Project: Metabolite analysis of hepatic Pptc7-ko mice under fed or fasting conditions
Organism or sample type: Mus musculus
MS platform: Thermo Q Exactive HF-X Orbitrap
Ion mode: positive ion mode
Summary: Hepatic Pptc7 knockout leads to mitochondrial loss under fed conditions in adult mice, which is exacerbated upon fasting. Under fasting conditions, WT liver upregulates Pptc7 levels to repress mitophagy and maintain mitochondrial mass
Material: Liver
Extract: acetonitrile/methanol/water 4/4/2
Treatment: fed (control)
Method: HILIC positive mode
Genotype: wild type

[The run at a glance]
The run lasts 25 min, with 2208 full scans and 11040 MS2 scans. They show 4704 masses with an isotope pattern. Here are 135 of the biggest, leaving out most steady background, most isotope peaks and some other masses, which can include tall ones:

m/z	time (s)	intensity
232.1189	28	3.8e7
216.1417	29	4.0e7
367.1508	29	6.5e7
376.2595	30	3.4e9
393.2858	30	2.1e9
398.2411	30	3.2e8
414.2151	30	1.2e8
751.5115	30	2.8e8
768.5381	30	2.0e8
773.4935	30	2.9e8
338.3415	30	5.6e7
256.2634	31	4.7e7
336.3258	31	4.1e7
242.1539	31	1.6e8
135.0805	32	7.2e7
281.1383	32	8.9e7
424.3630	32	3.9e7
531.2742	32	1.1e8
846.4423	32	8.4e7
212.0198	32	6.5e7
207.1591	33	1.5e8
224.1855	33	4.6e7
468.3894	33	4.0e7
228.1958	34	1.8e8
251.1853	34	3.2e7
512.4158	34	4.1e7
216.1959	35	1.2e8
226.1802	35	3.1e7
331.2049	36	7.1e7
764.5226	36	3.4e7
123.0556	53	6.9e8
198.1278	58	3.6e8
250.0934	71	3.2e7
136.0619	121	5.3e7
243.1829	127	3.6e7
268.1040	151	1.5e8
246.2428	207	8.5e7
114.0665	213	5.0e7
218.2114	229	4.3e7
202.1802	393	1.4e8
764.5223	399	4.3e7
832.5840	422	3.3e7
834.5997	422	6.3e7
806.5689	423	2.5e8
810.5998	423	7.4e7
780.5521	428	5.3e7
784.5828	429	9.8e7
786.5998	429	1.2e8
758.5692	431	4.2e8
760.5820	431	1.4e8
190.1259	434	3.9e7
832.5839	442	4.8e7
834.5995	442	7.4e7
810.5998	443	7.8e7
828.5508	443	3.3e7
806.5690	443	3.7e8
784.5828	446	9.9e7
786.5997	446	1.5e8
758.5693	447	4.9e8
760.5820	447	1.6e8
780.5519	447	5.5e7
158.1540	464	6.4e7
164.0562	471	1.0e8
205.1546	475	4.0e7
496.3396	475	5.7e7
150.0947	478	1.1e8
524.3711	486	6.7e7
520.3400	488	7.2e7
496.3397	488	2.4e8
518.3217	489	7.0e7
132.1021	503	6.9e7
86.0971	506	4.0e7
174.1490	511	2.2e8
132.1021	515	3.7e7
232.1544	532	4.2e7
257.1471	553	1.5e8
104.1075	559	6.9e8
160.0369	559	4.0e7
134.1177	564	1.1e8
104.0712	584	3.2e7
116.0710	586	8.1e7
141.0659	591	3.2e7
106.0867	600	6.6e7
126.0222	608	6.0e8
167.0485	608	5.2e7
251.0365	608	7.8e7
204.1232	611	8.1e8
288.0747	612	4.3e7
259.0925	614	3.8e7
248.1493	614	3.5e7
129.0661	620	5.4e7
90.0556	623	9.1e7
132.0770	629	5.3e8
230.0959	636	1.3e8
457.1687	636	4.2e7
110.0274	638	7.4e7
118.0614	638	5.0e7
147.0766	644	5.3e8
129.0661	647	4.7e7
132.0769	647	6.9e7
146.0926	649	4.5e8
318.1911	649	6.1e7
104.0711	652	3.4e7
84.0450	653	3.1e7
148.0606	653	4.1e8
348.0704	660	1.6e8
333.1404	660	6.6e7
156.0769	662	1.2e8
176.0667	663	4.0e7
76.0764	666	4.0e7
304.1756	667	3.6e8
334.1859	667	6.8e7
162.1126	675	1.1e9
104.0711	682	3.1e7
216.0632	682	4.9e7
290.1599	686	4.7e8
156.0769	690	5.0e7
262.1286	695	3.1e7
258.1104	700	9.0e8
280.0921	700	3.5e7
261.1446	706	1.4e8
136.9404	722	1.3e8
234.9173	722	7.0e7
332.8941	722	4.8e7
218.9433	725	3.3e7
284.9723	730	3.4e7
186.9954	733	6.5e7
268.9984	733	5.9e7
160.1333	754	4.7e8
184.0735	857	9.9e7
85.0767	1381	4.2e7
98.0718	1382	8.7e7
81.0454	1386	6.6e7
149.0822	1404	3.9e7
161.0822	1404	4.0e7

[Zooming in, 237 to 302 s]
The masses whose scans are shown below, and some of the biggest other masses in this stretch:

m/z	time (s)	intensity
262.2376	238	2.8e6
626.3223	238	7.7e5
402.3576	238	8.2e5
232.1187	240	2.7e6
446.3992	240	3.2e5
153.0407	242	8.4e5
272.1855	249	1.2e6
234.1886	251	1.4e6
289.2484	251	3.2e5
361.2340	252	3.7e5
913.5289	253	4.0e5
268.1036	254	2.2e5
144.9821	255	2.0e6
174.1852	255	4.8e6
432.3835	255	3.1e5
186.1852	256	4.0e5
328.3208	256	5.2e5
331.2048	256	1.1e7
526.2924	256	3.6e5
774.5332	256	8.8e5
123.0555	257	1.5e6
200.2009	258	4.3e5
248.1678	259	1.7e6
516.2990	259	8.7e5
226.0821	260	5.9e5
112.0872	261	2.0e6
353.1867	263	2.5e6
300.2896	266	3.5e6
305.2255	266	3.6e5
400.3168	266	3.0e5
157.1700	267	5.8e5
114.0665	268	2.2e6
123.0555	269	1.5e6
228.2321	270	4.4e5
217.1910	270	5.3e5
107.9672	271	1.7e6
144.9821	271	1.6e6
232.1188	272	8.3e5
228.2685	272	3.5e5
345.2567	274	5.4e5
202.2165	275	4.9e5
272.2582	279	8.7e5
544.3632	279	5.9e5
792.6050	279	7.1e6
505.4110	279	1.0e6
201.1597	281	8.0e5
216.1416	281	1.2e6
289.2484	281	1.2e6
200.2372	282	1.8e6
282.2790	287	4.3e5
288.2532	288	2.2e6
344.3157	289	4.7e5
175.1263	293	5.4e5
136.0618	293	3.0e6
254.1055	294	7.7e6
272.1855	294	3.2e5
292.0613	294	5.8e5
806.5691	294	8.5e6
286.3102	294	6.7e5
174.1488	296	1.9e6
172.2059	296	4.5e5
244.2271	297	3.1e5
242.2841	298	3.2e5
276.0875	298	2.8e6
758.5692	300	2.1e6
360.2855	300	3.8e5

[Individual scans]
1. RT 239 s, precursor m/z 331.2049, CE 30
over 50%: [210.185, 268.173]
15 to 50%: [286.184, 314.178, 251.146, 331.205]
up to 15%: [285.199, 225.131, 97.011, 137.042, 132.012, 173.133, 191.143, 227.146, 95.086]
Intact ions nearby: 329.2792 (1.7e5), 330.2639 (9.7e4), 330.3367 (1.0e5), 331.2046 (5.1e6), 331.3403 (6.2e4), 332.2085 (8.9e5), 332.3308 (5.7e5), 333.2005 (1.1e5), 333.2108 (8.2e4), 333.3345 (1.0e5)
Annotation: The ion is C16H31N2O3S+. Likely class: Carboxylic acids and derivatives.
Assigned peaks:
97.011 C5H5S+
132.012 C4H6NO2S+
137.042 C8H9S+
173.133 C13H17+
210.185 C13H24NO+
225.131 C13H21OS+
251.146 C15H23OS+
268.173 C15H26NOS+
285.199 C15H29N2OS+
286.184 C15H28NO2S+
331.205 C16H31N2O3S+ (precursor)

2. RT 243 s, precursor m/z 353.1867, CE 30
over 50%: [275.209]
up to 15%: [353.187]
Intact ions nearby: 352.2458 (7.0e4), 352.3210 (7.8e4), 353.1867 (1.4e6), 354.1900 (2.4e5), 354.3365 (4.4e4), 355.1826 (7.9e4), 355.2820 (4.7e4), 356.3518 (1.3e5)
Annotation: The ion is C16H30N2NaO3S+. Likely class: Carboxylic acids and derivatives. Another ion of the same compound would help confirm this.
Assigned peaks:
275.209 C15H28N2NaO+
353.187 C16H30N2NaO3S+ (precursor)

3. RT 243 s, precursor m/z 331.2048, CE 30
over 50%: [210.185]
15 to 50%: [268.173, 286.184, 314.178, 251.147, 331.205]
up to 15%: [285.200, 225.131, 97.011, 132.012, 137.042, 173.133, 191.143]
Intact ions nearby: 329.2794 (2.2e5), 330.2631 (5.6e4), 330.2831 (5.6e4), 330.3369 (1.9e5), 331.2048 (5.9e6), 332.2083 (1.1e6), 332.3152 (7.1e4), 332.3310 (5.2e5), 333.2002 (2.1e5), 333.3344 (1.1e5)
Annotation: The ion is C16H31N2O3S+.
Assigned peaks:
97.011 C5H5S+
132.012 C4H6NO2S+
137.042 C8H9S+
173.133 C13H17+
210.185 C13H24NO+
225.131 C13H21OS+
251.147 C15H23OS+
268.173 C15H26NOS+
285.200 C15H29N2OS+
286.184 C15H28NO2S+
314.178 C16H28NO3S+
331.205 C16H31N2O3S+ (precursor)

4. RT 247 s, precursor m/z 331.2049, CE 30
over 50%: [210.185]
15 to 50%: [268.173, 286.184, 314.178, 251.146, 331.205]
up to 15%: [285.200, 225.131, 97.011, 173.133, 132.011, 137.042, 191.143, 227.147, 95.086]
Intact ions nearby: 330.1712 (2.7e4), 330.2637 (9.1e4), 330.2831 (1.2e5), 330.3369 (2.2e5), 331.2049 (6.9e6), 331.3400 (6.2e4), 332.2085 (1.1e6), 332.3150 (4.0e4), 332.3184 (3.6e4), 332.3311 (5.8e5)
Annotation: The ion is C16H31N2O3S+.
Assigned peaks:
97.011 C5H5S+
132.011 C4H6NO2S+
137.042 C8H9S+
173.133 C13H17+
191.143 C13H19O+
210.185 C13H24NO+
225.131 C13H21OS+
251.146 C15H23OS+
268.173 C15H26NOS+
285.200 C15H29N2OS+
286.184 C15H28NO2S+
331.205 C16H31N2O3S+ (precursor)

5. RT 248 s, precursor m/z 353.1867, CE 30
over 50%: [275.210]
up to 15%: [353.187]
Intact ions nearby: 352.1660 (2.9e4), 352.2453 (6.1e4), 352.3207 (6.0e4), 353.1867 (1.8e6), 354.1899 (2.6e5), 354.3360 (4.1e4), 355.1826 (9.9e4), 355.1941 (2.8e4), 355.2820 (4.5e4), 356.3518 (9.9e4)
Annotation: The ion is C16H30N2NaO3S+. Likely class: Carboxylic acids and derivatives. Another ion of the same compound would help confirm this.
Assigned peaks:
275.210 C15H28N2NaO+
353.187 C16H30N2NaO3S+ (precursor)

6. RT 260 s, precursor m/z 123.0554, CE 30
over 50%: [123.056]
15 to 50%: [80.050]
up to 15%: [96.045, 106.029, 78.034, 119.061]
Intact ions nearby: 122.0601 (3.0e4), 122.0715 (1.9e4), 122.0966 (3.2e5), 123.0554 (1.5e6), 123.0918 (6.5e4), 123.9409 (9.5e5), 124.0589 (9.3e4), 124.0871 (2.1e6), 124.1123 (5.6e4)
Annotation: Likely Nicotinamide, NC(=O)c1cccnc1 or a close isomer (C6H6N2O, [M+H]+). Likely class: Pyridines and derivatives.
Ranked candidates for C6H6N2O [M+H]+:
45% Nicotinamide, NC(=O)c1cccnc1
55% other
Assigned peaks:
78.034 C5H4N+
80.050 C5H6N+
96.045 C5H6NO+
106.029 C6H4NO+
123.056 C6H7N2O+ (precursor)

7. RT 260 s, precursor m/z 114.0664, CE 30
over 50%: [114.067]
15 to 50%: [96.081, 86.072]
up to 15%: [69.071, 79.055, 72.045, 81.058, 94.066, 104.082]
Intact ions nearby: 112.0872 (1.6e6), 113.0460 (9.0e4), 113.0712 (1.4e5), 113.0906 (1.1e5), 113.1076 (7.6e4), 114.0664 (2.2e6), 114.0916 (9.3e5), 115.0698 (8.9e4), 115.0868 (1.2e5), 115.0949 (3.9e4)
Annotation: The ion is C4H8N3O+.

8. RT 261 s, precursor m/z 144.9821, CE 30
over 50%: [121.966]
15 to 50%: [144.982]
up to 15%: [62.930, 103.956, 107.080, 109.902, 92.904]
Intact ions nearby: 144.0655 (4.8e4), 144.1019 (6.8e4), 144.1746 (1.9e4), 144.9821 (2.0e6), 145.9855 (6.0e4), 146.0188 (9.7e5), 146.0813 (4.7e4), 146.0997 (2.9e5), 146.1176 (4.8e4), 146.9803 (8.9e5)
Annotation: Reads as inorganic or metal-containing ion.

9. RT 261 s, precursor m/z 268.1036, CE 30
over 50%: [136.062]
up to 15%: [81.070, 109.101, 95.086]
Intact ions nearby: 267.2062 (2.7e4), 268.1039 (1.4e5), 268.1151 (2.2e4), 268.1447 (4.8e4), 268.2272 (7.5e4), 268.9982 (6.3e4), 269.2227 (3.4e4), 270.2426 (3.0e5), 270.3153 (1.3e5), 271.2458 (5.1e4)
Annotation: [M+H]+ of C10H13N5O4; best candidate, uncertain: Adenosine, Nc1ncnc2c1ncn2C1OC(CO)C(O)C1O.
Ranked candidates for C10H13N5O4 [M+H]+:
67% Adenosine, Nc1ncnc2c1ncn2C1OC(CO)C(O)C1O
33% other
Assigned peaks:
81.070 C6H9+
136.062 C5H6N5+

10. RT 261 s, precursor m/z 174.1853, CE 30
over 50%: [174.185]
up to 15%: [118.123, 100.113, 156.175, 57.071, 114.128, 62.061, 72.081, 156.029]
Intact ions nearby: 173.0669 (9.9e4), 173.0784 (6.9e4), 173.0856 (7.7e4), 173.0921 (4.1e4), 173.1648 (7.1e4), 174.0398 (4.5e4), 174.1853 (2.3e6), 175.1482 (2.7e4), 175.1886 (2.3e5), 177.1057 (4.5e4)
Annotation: Likely 2-(dibutylamino)ethanol, CCCCN(CCO)CCCC (C10H23NO, [M+H]+). Likely class: Organonitrogen compounds.
Ranked candidates for C10H23NO [M+H]+:
81% 2-(dibutylamino)ethanol, CCCCN(CCO)CCCC
19% other
Assigned peaks:
57.071 C4H9+
62.061 C2H8NO+
72.081 C4H10N+
100.113 C6H14N+
114.128 C7H16N+
118.123 C6H16NO+
156.175 C10H22N+
174.185 C10H24NO+ (precursor)

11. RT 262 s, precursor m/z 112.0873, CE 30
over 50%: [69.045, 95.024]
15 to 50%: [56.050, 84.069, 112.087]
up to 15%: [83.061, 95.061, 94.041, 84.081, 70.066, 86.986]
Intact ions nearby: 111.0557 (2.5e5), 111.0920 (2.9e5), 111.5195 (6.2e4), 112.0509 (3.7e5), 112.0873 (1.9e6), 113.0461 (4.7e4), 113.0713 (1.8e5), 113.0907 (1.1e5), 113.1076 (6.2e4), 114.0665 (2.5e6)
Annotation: [M+H]+ of C5H9N3; best candidate, uncertain: Histamine, NCCc1c[nH]cn1.
Ranked candidates for C5H9N3 [M+H]+:
65% Histamine, NCCc1c[nH]cn1
35% other
Assigned peaks:
56.050 C3H6N+
69.045 C3H5N2+
70.066 C4H8N+
83.061 C4H7N2+
95.061 C5H7N2+
112.087 C5H10N3+ (precursor)

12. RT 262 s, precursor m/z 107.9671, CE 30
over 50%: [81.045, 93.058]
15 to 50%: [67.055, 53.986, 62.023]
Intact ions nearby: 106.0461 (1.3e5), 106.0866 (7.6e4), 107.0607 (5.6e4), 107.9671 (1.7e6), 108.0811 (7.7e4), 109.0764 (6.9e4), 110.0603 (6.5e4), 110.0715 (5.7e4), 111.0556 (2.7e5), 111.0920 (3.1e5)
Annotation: No annotation.

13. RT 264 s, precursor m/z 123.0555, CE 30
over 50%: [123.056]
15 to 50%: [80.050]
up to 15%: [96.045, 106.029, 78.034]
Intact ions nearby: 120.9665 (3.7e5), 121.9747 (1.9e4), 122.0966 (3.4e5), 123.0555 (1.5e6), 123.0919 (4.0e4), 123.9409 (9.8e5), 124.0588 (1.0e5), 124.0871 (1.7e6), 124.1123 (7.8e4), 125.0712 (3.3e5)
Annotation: Likely Nicotinamide, NC(=O)c1cccnc1 or a close isomer (C6H6N2O, [M+H]+). Likely class: Pyridines and derivatives.
Ranked candidates for C6H6N2O [M+H]+:
45% Nicotinamide, NC(=O)c1cccnc1
55% other
Assigned peaks:
78.034 C5H4N+
80.050 C5H6N+
96.045 C5H6NO+
106.029 C6H4NO+
123.056 C6H7N2O+ (precursor)

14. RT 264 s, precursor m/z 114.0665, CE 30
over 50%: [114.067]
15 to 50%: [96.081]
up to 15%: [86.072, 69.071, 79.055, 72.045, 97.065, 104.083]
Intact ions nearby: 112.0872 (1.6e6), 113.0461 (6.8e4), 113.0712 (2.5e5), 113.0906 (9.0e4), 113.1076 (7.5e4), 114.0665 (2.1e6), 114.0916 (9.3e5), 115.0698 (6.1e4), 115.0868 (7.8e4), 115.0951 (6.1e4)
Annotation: The ion is C4H8N3O+.

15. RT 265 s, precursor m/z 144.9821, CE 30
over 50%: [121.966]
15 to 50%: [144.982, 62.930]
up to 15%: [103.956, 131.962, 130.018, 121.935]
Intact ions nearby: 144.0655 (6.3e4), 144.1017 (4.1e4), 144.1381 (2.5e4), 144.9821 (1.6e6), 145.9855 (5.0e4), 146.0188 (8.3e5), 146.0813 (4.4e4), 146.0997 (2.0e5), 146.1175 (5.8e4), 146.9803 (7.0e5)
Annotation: Reads as inorganic or metal-containing ion.

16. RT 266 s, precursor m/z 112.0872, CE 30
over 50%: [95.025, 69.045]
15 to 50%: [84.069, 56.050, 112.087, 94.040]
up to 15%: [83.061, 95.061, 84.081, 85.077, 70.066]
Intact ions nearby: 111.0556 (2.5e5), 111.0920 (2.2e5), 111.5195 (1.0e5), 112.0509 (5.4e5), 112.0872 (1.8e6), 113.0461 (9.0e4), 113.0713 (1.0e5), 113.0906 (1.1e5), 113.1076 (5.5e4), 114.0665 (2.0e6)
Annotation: The ion is C5H10N3+.
Assigned peaks:
56.050 C3H6N+
69.045 C3H5N2+
70.066 C4H8N+
83.061 C4H7N2+
85.077 C4H9N2+
95.061 C5H7N2+
112.087 C5H10N3+ (precursor)

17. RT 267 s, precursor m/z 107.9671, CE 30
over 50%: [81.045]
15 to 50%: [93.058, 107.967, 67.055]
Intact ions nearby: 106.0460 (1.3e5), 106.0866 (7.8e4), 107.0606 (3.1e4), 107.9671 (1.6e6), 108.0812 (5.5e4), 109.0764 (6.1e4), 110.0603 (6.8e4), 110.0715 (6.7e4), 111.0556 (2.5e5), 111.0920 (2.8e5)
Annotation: Best ion formula, uncertain: C2H3ClNS+. Possibly formed in the source.

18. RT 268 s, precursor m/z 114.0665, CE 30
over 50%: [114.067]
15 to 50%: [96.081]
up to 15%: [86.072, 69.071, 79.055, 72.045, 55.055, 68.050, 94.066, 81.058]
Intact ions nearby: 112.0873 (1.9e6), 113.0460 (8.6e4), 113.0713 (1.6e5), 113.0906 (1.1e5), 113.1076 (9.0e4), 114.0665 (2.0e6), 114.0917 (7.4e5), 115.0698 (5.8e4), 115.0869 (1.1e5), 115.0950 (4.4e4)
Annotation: The ion is C4H8N3O+.

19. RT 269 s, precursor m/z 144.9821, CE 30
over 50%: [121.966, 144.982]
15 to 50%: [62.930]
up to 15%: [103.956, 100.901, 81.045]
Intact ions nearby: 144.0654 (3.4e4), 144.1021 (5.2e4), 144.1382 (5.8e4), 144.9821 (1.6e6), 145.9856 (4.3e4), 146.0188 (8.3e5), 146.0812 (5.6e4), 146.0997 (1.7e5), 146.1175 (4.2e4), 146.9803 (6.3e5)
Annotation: Reads as inorganic or metal-containing ion.

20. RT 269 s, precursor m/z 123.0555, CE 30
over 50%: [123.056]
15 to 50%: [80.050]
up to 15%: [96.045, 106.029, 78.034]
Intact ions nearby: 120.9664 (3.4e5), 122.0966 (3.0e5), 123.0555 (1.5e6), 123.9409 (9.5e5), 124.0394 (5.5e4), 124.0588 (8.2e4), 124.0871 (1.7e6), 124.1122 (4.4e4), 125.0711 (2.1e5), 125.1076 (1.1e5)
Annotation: Likely Nicotinamide, NC(=O)c1cccnc1 or a close isomer (C6H6N2O, [M+H]+). Likely class: Pyridines and derivatives.
Ranked candidates for C6H6N2O [M+H]+:
45% Nicotinamide, NC(=O)c1cccnc1
55% other
Assigned peaks:
78.034 C5H4N+
80.050 C5H6N+
96.045 C5H6NO+
106.029 C6H4NO+
123.056 C6H7N2O+ (precursor)

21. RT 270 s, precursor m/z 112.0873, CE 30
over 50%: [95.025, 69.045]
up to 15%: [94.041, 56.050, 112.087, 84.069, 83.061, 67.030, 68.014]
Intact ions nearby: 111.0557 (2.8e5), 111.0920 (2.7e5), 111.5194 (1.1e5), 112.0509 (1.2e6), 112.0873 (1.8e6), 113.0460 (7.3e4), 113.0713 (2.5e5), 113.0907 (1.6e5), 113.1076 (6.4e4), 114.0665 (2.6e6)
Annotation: The ion is C5H10N3+.

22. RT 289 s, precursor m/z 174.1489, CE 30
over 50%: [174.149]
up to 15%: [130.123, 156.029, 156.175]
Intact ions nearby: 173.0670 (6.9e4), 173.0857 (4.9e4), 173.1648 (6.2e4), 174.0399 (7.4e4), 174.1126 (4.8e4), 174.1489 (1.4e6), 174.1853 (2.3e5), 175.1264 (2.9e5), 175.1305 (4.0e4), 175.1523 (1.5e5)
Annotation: The ion is C9H20NO2+.
Assigned peaks:
130.123 C7H16NO+
174.149 C9H20NO2+ (precursor)

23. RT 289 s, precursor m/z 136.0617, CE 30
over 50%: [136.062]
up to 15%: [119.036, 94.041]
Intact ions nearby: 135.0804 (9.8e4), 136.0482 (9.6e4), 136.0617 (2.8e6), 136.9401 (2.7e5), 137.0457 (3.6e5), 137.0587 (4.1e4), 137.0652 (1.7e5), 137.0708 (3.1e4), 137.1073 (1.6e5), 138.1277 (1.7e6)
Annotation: The ion is C5H6N5+. Possibly formed in the source.
Assigned peaks:
94.041 C4H4N3+
119.036 C5H3N4+
136.062 C5H6N5+ (precursor)

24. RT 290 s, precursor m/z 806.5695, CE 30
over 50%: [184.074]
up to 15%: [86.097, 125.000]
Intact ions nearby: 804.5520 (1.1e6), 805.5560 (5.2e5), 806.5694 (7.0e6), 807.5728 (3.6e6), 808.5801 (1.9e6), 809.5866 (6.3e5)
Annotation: [M+H]+ of PC 38:6, C46H80NO8P.
Assigned peaks:
86.097 C5H12N+
184.074 C5H15NO4P+

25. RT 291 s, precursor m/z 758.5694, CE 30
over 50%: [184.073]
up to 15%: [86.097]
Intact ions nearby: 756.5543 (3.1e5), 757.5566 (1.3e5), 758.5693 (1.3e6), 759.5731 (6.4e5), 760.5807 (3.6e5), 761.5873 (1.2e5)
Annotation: [M+H]+ of PC 34:2, C42H80NO8P.
Assigned peaks:
86.097 C5H12N+
184.073 C5H15NO4P+

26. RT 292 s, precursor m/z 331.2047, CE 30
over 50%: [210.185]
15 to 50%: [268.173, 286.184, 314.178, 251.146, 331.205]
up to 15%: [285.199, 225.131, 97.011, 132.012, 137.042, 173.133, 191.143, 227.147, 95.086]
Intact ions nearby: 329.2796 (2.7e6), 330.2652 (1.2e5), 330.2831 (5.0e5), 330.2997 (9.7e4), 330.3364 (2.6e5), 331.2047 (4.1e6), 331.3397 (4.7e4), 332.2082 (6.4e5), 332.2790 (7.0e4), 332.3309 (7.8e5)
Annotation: The ion is C16H31N2O3S+. Likely class: Carboxylic acids and derivatives.
Assigned peaks:
97.011 C5H5S+
132.012 C4H6NO2S+
137.042 C8H9S+
173.133 C13H17+
210.185 C13H24NO+
225.131 C13H21OS+
251.146 C15H23OS+
268.173 C15H26NOS+
285.199 C15H29N2OS+
286.184 C15H28NO2S+
331.205 C16H31N2O3S+ (precursor)

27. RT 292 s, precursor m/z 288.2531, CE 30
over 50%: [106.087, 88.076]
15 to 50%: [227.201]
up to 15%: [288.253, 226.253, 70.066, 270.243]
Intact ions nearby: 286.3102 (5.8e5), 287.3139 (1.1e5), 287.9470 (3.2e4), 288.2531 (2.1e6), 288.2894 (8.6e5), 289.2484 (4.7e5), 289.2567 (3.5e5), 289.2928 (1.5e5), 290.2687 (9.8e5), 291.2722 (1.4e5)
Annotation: Level 2: Lauryl diethanolamide | C16H33NO3 | [M+H]+ | O=C(CCCCCCCCCCC)N(CCO)CCO The spectrum does not place double bonds or branches. (Lipids and lipid-like molecules / Fatty Acyls).
Assigned peaks:
70.066 C4H8N+
88.076 C4H10NO+
106.087 C4H12NO2+
227.201 C14H27O2+
270.243 C16H32NO2+
288.253 C16H34NO3+ (precursor)

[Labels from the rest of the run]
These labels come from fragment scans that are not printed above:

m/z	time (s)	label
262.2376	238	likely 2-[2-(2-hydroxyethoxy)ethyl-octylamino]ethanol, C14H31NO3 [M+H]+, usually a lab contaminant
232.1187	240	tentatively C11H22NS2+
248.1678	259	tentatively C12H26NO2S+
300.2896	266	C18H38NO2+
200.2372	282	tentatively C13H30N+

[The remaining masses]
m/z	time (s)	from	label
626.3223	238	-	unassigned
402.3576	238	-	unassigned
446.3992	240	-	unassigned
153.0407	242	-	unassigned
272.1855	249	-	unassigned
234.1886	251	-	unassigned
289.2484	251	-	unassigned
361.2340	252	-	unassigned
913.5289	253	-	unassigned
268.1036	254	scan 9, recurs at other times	tentatively Adenosine, C10H13N5O4 [M+H]+ (perhaps background, or a peak's tail)
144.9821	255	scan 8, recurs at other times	probably an inorganic or metal-containing ion (perhaps background, or a peak's tail)
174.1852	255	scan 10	likely 2-(dibutylamino)ethanol, C10H23NO [M+H]+, usually a lab contaminant
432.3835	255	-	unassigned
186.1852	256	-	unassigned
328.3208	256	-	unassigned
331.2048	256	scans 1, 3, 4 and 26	C16H31N2O3S+
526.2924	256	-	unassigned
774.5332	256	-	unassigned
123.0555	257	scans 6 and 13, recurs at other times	likely Nicotinamide or an isomer, C6H6N2O [M+H]+ (perhaps background, or a peak's tail)
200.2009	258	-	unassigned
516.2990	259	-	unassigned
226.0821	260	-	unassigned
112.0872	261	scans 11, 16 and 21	tentatively Histamine, C5H9N3 [M+H]+
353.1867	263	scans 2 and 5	probably C16H30N2NaO3S+
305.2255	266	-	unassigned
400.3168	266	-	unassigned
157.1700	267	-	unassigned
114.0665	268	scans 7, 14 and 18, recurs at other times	probably C4H8N3O+ (perhaps background, or a peak's tail)
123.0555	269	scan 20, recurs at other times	likely Nicotinamide or an isomer, C6H6N2O [M+H]+ (perhaps background, or a peak's tail)
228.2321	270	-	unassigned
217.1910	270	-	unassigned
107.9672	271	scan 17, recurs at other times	tentatively C2H3ClNS+ (perhaps background, or a peak's tail)
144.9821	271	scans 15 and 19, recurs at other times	probably an inorganic or metal-containing ion (perhaps background, or a peak's tail)
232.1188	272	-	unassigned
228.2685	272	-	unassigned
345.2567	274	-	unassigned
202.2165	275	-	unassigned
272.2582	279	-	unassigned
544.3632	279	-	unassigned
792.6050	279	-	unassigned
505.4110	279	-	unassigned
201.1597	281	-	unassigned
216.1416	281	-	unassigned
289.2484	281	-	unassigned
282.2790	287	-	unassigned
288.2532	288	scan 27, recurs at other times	putatively Lauryl diethanolamide or an isomer, C16H33NO3 [M+H]+, usually a lab contaminant (perhaps background, or a peak's tail)
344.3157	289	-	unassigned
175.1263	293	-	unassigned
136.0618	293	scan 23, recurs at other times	C5H6N5+ (perhaps background, or a peak's tail)
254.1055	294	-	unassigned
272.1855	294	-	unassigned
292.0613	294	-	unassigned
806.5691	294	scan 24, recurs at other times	PC 38:6, C46H80NO8P [M+H]+ (perhaps background, or a peak's tail)
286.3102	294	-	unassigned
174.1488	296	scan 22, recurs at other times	C9H20NO2+ (perhaps background, or a peak's tail)
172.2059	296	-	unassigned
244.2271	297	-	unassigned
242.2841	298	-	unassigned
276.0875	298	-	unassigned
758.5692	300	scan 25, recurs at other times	PC 34:2, C42H80NO8P [M+H]+ (perhaps background, or a peak's tail)
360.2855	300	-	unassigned